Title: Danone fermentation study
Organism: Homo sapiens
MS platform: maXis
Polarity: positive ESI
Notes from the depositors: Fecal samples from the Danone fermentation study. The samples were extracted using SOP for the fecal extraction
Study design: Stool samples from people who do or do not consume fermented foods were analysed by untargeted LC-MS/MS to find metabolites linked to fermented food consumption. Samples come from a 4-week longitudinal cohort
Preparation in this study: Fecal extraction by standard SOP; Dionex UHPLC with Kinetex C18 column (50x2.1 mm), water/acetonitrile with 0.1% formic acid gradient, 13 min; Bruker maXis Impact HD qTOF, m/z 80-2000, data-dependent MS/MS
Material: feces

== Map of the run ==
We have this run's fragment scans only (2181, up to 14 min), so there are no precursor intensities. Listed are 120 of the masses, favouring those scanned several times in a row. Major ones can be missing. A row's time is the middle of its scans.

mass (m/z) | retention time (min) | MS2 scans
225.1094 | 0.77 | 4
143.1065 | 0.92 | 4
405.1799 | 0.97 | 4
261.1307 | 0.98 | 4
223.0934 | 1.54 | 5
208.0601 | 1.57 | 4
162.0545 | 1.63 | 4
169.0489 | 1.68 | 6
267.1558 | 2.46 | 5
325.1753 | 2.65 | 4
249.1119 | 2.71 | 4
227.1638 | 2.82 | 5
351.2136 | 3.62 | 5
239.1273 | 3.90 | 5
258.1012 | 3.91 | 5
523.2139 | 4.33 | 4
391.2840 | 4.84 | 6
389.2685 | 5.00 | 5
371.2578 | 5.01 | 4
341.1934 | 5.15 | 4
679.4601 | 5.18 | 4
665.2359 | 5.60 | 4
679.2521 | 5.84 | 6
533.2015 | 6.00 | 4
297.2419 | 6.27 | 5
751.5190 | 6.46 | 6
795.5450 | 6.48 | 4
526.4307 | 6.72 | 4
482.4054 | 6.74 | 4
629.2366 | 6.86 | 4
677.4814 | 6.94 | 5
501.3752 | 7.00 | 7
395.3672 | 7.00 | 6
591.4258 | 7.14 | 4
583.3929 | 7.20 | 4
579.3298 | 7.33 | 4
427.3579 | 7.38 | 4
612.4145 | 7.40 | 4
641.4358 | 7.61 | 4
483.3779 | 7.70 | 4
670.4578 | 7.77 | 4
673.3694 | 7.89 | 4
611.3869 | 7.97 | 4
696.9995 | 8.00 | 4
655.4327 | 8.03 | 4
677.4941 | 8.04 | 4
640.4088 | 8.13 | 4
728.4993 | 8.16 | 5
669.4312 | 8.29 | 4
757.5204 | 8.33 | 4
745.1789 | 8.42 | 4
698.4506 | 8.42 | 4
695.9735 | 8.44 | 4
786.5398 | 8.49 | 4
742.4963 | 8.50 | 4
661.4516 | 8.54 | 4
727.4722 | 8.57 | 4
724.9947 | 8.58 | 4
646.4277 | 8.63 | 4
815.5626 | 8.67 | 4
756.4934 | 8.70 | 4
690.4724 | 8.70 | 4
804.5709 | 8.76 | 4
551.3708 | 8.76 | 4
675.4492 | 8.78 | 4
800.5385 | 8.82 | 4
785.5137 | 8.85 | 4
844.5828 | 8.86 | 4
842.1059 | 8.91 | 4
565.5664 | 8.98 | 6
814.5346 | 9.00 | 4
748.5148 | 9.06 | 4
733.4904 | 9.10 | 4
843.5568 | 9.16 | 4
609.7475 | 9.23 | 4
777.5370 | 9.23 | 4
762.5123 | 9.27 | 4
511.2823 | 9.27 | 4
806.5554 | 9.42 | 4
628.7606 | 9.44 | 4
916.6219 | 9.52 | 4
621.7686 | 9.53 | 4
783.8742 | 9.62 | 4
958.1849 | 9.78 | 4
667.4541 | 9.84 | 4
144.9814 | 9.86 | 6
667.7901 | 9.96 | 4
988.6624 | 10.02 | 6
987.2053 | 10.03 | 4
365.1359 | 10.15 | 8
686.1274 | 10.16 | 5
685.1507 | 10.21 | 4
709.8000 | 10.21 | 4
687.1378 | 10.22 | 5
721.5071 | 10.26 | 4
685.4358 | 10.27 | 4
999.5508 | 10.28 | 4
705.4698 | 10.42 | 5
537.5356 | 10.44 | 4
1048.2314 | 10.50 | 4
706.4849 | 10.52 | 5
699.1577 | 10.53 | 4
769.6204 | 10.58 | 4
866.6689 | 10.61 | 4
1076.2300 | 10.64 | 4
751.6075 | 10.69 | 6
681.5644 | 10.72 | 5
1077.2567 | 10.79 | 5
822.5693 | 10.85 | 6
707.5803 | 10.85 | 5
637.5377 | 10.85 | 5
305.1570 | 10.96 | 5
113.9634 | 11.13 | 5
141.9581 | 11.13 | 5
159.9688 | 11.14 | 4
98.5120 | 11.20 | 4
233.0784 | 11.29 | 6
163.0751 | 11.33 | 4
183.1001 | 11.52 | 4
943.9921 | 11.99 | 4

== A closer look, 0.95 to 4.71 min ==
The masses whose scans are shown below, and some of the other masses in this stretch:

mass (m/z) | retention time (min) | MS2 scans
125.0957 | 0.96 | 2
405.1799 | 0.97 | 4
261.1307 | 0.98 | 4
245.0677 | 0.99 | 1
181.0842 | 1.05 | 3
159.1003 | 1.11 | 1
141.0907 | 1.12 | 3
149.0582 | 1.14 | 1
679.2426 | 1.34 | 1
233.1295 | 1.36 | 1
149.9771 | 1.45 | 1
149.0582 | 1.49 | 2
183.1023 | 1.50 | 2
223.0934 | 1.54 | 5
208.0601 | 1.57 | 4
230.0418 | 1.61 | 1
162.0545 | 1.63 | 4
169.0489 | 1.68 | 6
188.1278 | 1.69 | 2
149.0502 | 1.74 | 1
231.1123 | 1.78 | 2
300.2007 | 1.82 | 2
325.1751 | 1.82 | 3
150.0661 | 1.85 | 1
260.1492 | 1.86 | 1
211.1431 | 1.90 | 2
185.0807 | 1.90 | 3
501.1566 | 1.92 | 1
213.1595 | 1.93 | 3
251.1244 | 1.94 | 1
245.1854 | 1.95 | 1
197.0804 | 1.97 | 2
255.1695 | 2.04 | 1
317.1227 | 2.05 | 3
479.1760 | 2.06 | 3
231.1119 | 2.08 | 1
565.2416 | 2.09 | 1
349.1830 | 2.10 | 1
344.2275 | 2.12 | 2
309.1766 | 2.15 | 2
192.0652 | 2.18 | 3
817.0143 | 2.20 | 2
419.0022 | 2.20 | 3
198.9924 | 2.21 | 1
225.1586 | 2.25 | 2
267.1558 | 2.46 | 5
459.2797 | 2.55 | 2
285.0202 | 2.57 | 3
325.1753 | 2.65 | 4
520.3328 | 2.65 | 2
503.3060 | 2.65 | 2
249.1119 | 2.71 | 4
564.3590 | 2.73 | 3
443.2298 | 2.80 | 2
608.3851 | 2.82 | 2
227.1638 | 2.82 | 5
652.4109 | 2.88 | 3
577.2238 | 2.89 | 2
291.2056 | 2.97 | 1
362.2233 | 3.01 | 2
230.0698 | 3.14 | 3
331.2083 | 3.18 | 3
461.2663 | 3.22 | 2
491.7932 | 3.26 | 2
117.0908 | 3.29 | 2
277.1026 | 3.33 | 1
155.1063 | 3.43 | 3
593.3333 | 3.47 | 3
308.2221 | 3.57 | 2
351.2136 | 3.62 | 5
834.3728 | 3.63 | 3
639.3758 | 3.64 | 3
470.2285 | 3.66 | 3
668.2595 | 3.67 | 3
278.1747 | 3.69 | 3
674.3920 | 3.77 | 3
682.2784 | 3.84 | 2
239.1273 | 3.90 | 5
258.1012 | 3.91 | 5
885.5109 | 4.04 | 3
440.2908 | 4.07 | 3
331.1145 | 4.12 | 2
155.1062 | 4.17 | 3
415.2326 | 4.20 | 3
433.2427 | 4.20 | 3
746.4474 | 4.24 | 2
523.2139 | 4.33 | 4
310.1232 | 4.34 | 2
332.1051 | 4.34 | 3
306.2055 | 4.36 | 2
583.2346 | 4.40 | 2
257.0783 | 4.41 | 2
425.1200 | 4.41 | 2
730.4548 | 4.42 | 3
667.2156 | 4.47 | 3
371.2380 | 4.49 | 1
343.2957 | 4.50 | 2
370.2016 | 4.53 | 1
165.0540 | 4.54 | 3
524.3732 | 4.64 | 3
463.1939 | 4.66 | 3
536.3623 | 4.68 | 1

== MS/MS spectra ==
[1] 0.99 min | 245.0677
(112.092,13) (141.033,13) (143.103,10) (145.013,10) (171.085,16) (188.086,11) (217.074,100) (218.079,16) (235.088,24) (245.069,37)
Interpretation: Small ions: 145.013 C5H5O5+.

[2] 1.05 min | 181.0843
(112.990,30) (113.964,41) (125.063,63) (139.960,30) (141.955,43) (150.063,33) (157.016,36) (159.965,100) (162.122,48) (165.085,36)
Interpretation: Reads as inorganic or metal-containing ion. This scan alone may not settle the call. Confidence 0.74.

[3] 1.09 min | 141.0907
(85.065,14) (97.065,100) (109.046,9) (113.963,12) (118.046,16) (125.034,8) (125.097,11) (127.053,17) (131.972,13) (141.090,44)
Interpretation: Composition C8H13O2+; not identified further. This scan alone may not settle the call. Confidence 0.97.
Annotated peaks: 141.090 precursor | 97.065 C6H9O+ (loss of C2H4O) | 85.065 C5H9O+ (loss of C3H4O)

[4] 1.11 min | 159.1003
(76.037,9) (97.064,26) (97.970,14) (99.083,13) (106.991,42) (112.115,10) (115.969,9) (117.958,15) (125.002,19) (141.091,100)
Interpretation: Mass differences fit H2O to 141.091.

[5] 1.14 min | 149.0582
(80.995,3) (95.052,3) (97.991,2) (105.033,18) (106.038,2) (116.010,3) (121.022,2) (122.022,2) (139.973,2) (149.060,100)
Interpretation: Mass differences fit C5H8 to 80.995.

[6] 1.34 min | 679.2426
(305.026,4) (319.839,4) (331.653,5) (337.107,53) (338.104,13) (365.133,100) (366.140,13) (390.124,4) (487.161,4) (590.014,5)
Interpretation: Likely formula C35H34N8O5S ([M+H]+, ion C35H35N8O5S+). This scan alone may not settle the call. Confidence 0.74.
Structure candidates for C35H34N8O5S [M+H]+, most likely first: 0.22 [C-]#[N+]C(=Cc1cc2c(s1)-c1ccc(N(C)CCOC(=O)NCc3ccc(COc4nc(N)nc5nc[nH]c45)cc3)cc1C2(C)C)C(=O)OC | 0.08 COC(=O)C(C#N)=Cc1cc2c(s1)-c1ccc(N(C)CCOC(=O)NCc3ccc(COc4nc(N)nc5nc[nH]c45)cc3)cc1C2(C)C | 0.70 not listed

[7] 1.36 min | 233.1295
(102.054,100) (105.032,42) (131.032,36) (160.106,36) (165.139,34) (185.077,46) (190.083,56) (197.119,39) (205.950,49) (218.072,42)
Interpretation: Best ion formula, uncertain: C13H17N2O2+. This scan alone may not settle the call.

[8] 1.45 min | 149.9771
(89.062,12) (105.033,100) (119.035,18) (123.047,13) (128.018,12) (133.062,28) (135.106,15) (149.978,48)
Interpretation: Best ion formula, uncertain: C4H5ClNOS+.

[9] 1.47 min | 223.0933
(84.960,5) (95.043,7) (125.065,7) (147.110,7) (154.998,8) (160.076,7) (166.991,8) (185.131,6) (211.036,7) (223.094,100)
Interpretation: Best ion formula, uncertain: C10H16NaO4+. This scan alone may not settle the call.

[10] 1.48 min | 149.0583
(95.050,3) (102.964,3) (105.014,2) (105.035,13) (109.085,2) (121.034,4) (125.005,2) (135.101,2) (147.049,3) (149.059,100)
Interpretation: Small ions: 95.050 C6H7O+.

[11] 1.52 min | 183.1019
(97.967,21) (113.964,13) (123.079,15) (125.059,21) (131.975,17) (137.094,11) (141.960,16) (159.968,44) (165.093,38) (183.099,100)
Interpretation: No confident match or formula.

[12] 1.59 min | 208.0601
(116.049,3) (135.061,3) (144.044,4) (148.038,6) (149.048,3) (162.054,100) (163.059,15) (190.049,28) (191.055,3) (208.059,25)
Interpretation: Likely formula C10H9NO4 ([M+H]+, ion C10H10NO4+). This scan alone may not settle the call. Confidence 0.92.
Annotated peaks: 208.059 precursor | 190.049 C10H8NO3+ (loss of H2O) | 162.054 C9H8NO2+ (loss of CH2O2)

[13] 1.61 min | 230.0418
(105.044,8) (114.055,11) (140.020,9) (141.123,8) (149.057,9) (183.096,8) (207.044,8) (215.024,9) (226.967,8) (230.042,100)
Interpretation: Appears at about the same time as scan 12, and the two masses fit one molecule, C10H9NO4, as [M+H]+ there and [M+Na]+ here. So this ion is probably C10H9NNaO4+.

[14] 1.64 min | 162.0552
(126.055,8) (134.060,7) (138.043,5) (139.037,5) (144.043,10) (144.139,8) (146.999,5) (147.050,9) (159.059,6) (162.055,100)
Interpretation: Best ion formula, uncertain: C9H8NO2+. Possibly formed in the source.

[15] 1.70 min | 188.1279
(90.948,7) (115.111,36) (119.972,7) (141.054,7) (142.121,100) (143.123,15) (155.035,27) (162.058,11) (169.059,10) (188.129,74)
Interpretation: Mass differences fit CH2O2 to 142.121.

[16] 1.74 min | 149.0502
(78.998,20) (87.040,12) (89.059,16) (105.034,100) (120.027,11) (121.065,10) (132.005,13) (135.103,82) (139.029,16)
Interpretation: Small ions: 89.059 C4H9O2+. Possible markers: 89.059 (polyethylene glycol unit).

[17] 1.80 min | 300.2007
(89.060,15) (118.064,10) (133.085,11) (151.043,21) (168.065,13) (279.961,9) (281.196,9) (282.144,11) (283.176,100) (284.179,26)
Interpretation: [M+NH4]+ of C12H26O7; best candidate, uncertain: Hexaethylene glycol, OCCOCCOCCOCCOCCOCCO. This scan alone may not settle the call. Confidence 0.54.
Structure candidates for C12H26O7 [M+NH4]+, most likely first: 0.54 Hexaethylene glycol, OCCOCCOCCOCCOCCOCCO | 0.46 not listed
Annotated peaks: 283.176 C12H27O7+ (loss of NH3) | 133.085 C6H13O3+ | 89.060 C4H9O2+

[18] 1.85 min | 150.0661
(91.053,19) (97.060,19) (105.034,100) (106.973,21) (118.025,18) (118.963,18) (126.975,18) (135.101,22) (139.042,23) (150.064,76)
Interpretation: Composition C7H8N3O+; not identified further. This scan alone may not settle the call.

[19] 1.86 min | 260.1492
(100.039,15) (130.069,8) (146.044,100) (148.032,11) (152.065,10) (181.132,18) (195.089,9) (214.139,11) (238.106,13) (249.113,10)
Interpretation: Best ion formula, uncertain: C12H22NO5+. Confidence 0.60.
Annotated peaks: 146.044 C5H8NO4+ | 100.039 C4H6NO2+

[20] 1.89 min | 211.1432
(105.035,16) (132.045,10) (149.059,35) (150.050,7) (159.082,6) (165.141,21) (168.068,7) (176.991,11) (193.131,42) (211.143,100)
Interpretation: Composition C11H19N2O2+; not identified further. This scan alone may not settle the call.

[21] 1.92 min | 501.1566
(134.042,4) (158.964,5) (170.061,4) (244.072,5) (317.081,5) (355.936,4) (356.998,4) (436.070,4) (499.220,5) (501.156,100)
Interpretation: Best ion formula, uncertain: C20H30NaO13+. This scan alone may not settle the call.

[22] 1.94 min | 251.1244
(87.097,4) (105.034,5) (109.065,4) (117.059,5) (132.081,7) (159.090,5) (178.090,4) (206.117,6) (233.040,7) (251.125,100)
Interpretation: Best ion formula, uncertain: C12H20NaO4+. This scan alone may not settle the call.

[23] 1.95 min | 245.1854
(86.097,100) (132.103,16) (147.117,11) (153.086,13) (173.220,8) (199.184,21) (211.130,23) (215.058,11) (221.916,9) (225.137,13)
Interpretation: Likely formula C12H24N2O3 ([M+H]+, ion C12H25N2O3+). Confidence 0.90.
Structure candidates for C12H24N2O3 [M+H]+, most likely first: 0.29 Leucylleucine, CC(C)CC(N)C(=O)NC(CC(C)C)C(=O)O | 0.11 H-Leu-Ile-OH, CCC(C)C(NC(=O)C(N)CC(C)C)C(=O)O | 0.03 H-Ile-Leu-OH, CCC(C)C(N)C(=O)NC(CC(C)C)C(=O)O | 0.57 not listed
Annotated peaks: 147.117 C11H15+ | 132.103 C6H14NO2+ | 86.097 C5H12N+

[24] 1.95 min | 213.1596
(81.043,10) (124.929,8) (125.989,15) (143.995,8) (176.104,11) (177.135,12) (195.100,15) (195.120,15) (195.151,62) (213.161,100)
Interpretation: Best ion formula, uncertain: C11H21N2O2+.

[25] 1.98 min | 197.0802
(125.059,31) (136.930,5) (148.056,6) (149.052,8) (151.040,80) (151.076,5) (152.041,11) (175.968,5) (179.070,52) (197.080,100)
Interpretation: Likely formula C10H12O4 ([M+H]+, ion C10H13O4+). This scan alone may not settle the call. Confidence 0.89.
Structure candidates for C10H12O4 [M+H]+, most likely first: 0.28 beta-Hydroxypropiovanillone, COc1cc(C(=O)CCO)ccc1O | 0.04 Ethyl vanillate, CCOC(=O)c1ccc(O)c(OC)c1 | 0.03 2,4'-dihydroxy-3'-methoxypropiophenone, COc1cc(C(=O)C(C)O)ccc1O | 0.65 not listed
Annotated peaks: 197.080 precursor | 179.070 C10H11O3+ (loss of H2O) | 151.040 C8H7O3+ (loss of C2H6O) | 125.059 C7H9O2+ (loss of C3H4O2)

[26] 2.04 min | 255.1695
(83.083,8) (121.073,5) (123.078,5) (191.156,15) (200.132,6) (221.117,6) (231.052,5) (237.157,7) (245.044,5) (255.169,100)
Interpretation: Best ion formula, uncertain: C13H23N2O3+. This scan alone may not settle the call.

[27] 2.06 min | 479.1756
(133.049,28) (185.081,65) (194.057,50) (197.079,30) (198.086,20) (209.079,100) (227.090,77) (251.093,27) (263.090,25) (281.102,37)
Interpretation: Composition C20H31O13+; not identified further. Confidence 1.00. Likely class: Organooxygen compounds.
Annotated peaks: 281.102 C14H17O6+ | 263.090 C14H15O5+ | 227.090 C11H15O5+ | 194.057 C10H10O4+• | 185.081 C9H13O4+ | 133.049 C5H9O4+

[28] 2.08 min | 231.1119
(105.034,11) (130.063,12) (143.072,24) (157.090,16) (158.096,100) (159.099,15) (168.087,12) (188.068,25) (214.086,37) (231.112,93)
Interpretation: Likely formula C13H14N2O2 ([M+H]+, ion C13H15N2O2+). Confidence 0.81.
Structure candidates for C13H14N2O2 [M+H]+, most likely first: 0.19 Tetrahydroharman-3-carboxylic acid, CC1NC(C(=O)O)Cc2c1[nH]c1ccccc21 | 0.14 N-[2-(2-methyl-1H-indol-3-yl)ethyl]-2-oxoacetamide, Cc1[nH]c2ccccc2c1CCNC(=O)C=O | 0.67 not listed
Annotated peaks: 231.112 precursor | 214.086 C13H12NO2+ (loss of NH3) | 158.096 C11H12N+ (loss of C2H3NO2) | 143.072 C10H9N+•

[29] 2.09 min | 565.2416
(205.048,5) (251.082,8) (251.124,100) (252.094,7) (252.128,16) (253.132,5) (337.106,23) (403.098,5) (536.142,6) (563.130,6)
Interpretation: Best ion formula, uncertain: C31H32F3N4O3+. Confidence 0.57.
Structure candidates for C31H31F3N4O3 [M+H]+, most likely first: 0.10 Cc1nc2ccc(-c3cc(C)c4c(c3)CN(C(=O)N3CCC(O)(c5ccc(C(F)(F)F)cc5)CC3)CCO4)cc2[nH]1 | 0.90 not listed
Annotated peaks: 403.098 C22H13F2N4O2+

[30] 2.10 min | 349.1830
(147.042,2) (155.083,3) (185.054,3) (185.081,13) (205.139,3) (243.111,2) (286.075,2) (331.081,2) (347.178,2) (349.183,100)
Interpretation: Composition C14H30NaO8+; not identified further. This ion alone may not settle the call.

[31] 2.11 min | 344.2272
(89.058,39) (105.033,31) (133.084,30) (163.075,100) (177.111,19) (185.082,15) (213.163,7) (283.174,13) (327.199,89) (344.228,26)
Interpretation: Likely heptaethylene glycol, OCCOCCOCCOCCOCCOCCOCCO (C14H30O8, [M+NH4]+). Confidence 0.89. Likely class: Organooxygen compounds.
Structure candidates for C14H30O8 [M+NH4]+, most likely first: 0.89 heptaethylene glycol, OCCOCCOCCOCCOCCOCCOCCO | 0.11 not listed
Annotated peaks: 344.228 precursor | 327.199 C14H31O8+ (loss of NH3) | 283.174 C12H27O7+ (piece *OCCOCCOCCOCCOCCOCCO) | 185.082 C9H13O4+ | 177.111 C8H17O4+ (piece *CCOCCOCCOCCO) | 163.075 C10H11O2+ | 105.033 C7H5O+

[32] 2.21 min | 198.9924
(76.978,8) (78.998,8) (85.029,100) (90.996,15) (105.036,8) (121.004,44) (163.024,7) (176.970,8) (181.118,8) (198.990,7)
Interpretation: Best ion formula, uncertain: C6H9Cl2O3+. This ion alone may not settle the call. Confidence 0.79.
Annotated peaks: 198.990 precursor | 85.029 C4H5O2+ | 76.978 C2H2ClO+

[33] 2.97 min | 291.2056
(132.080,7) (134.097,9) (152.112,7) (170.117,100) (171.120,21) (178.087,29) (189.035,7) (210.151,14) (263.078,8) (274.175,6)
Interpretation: Candidate ion formulas, none certain: C17H27N2O2+, score 0.55. If right, neutral C17H26N2O2, [M+H]+. If C17H27N2O2+: peaks explained: 178.087 C10H12NO2+, 170.117 C9H16NO2+, 134.097 C9H12N+, 132.080 C9H10N+.

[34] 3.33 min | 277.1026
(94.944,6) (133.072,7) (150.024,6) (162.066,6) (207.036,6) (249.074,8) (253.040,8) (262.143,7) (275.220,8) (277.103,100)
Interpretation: Best ion formula, uncertain: C13H18NaO5+. This ion alone may not settle the call.

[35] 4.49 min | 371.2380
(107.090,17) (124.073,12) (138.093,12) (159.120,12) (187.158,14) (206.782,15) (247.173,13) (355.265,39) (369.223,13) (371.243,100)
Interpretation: No confident match or formula.

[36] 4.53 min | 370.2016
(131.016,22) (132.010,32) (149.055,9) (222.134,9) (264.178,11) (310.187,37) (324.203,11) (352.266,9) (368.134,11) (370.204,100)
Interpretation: Unknown.

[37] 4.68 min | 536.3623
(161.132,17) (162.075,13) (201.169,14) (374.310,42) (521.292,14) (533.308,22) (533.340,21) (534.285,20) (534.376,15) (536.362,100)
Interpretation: Mass differences fit C6H10O5 to 374.310. Small ions: 161.132 C12H17+.

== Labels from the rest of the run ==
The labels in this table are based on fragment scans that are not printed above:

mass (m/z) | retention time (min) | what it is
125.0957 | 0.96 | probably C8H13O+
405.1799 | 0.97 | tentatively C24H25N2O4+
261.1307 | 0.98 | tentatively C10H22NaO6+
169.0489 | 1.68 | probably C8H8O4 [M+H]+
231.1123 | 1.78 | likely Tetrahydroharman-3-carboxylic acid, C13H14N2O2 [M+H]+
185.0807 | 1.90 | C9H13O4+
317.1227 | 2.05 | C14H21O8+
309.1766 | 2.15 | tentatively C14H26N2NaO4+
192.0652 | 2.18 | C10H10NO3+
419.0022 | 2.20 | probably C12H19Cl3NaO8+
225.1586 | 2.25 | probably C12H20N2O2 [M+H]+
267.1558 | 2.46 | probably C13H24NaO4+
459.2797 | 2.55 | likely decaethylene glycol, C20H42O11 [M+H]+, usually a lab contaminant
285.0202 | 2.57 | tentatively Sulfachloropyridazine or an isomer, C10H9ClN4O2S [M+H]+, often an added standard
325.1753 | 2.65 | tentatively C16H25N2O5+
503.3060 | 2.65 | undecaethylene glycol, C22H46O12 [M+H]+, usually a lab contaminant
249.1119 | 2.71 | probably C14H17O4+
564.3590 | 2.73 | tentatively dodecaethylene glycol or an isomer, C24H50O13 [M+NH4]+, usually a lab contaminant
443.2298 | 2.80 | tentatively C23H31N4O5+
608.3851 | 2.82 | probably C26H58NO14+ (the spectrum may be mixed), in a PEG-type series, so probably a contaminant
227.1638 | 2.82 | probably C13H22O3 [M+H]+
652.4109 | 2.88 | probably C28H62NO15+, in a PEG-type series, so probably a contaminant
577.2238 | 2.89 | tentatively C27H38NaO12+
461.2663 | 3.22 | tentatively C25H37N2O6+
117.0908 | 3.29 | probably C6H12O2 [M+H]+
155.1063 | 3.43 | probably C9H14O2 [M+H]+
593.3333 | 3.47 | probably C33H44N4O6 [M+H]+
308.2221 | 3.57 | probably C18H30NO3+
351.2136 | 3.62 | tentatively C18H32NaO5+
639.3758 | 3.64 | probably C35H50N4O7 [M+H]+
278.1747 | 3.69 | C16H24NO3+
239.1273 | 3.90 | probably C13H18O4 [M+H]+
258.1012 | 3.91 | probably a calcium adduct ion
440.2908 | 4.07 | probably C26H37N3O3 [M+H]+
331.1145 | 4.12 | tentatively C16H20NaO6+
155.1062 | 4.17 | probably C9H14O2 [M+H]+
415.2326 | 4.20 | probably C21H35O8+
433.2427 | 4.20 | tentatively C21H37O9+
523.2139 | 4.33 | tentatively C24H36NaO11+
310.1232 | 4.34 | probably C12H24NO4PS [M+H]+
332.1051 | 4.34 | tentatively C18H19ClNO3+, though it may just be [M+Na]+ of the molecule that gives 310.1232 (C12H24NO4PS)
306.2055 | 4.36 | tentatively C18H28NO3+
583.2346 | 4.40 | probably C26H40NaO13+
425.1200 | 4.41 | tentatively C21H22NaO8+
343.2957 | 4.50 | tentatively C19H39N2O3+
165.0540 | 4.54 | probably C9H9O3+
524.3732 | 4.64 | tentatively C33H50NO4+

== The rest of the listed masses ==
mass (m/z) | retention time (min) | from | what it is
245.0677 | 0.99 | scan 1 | not assigned
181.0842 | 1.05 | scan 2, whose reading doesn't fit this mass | not assigned
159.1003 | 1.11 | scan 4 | not assigned
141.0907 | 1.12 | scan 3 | probably C8H13O2+
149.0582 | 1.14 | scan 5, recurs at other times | not assigned (perhaps background, or a peak's tail)
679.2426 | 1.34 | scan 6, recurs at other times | probably C35H34N8O5S [M+H]+ (perhaps background, or a peak's tail)
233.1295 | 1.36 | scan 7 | tentatively C13H17N2O2+
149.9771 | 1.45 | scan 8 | tentatively C4H5ClNOS+
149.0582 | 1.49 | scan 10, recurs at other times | not assigned (perhaps background, or a peak's tail)
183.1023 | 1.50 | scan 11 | not assigned
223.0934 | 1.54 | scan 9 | tentatively C10H16NaO4+
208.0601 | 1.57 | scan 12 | probably C10H9NO4 [M+H]+
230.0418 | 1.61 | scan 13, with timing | probably [M+Na]+ of the molecule that gives 208.0601 (C10H9NO4)
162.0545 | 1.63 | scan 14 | tentatively C9H8NO2+
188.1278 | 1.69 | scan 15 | not assigned
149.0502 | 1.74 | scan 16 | not assigned
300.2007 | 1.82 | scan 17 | tentatively Hexaethylene glycol, C12H26O7 [M+NH4]+, usually a lab contaminant
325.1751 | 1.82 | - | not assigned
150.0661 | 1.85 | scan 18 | probably C7H8N3O+
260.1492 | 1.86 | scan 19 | tentatively C12H22NO5+
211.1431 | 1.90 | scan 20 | probably C11H19N2O2+
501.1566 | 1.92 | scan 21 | tentatively C20H30NaO13+
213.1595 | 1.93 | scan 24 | tentatively C11H21N2O2+
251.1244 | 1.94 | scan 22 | tentatively C12H20NaO4+
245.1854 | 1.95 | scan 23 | probably C12H24N2O3 [M+H]+
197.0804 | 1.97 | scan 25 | probably C10H12O4 [M+H]+
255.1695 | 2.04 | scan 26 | tentatively C13H23N2O3+
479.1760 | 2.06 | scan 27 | C20H31O13+
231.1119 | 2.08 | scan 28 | probably C13H14N2O2 [M+H]+
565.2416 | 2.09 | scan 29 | tentatively C31H32F3N4O3+
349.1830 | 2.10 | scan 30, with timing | probably [M+Na]+ of the molecule that gives 344.2275 (likely heptaethylene glycol), usually a lab contaminant
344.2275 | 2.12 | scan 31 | likely heptaethylene glycol, C14H30O8 [M+NH4]+, usually a lab contaminant
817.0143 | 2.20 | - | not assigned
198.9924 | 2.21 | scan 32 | tentatively C6H9Cl2O3+
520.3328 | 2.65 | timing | probably [M+NH4]+ of the molecule that gives 503.3060 (undecaethylene glycol), usually a lab contaminant
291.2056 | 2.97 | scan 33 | not assigned
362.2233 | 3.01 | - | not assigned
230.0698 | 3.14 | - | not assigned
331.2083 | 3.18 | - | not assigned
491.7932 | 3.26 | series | likely an ethoxylated polymer, one of a series 44.026 Da apart in neutral mass
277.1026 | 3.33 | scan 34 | tentatively C13H18NaO5+
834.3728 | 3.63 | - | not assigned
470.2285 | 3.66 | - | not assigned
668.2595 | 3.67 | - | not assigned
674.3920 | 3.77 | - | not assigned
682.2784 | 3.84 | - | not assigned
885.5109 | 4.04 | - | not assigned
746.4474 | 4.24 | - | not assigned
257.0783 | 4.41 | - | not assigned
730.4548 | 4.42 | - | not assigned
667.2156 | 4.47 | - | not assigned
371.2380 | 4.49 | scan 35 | not assigned
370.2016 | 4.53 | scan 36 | not assigned
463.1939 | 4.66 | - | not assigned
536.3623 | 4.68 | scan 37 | not assigned

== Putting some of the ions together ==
- At 1.57 min, 2 masses probably come from one molecule, C10H9NO4: 208.0601 [M+H]+ and 230.0418 [M+Na]+.
- At 2.12 min, 2 masses probably come from one molecule, likely heptaethylene glycol (C14H30O8), usually a lab contaminant: 344.2275 [M+NH4]+ and 349.1830 [M+Na]+.
- At 2.65 min, 2 masses probably come from one molecule, undecaethylene glycol (C22H46O12), usually a lab contaminant: 503.3060 [M+H]+ and 520.3328 [M+NH4]+.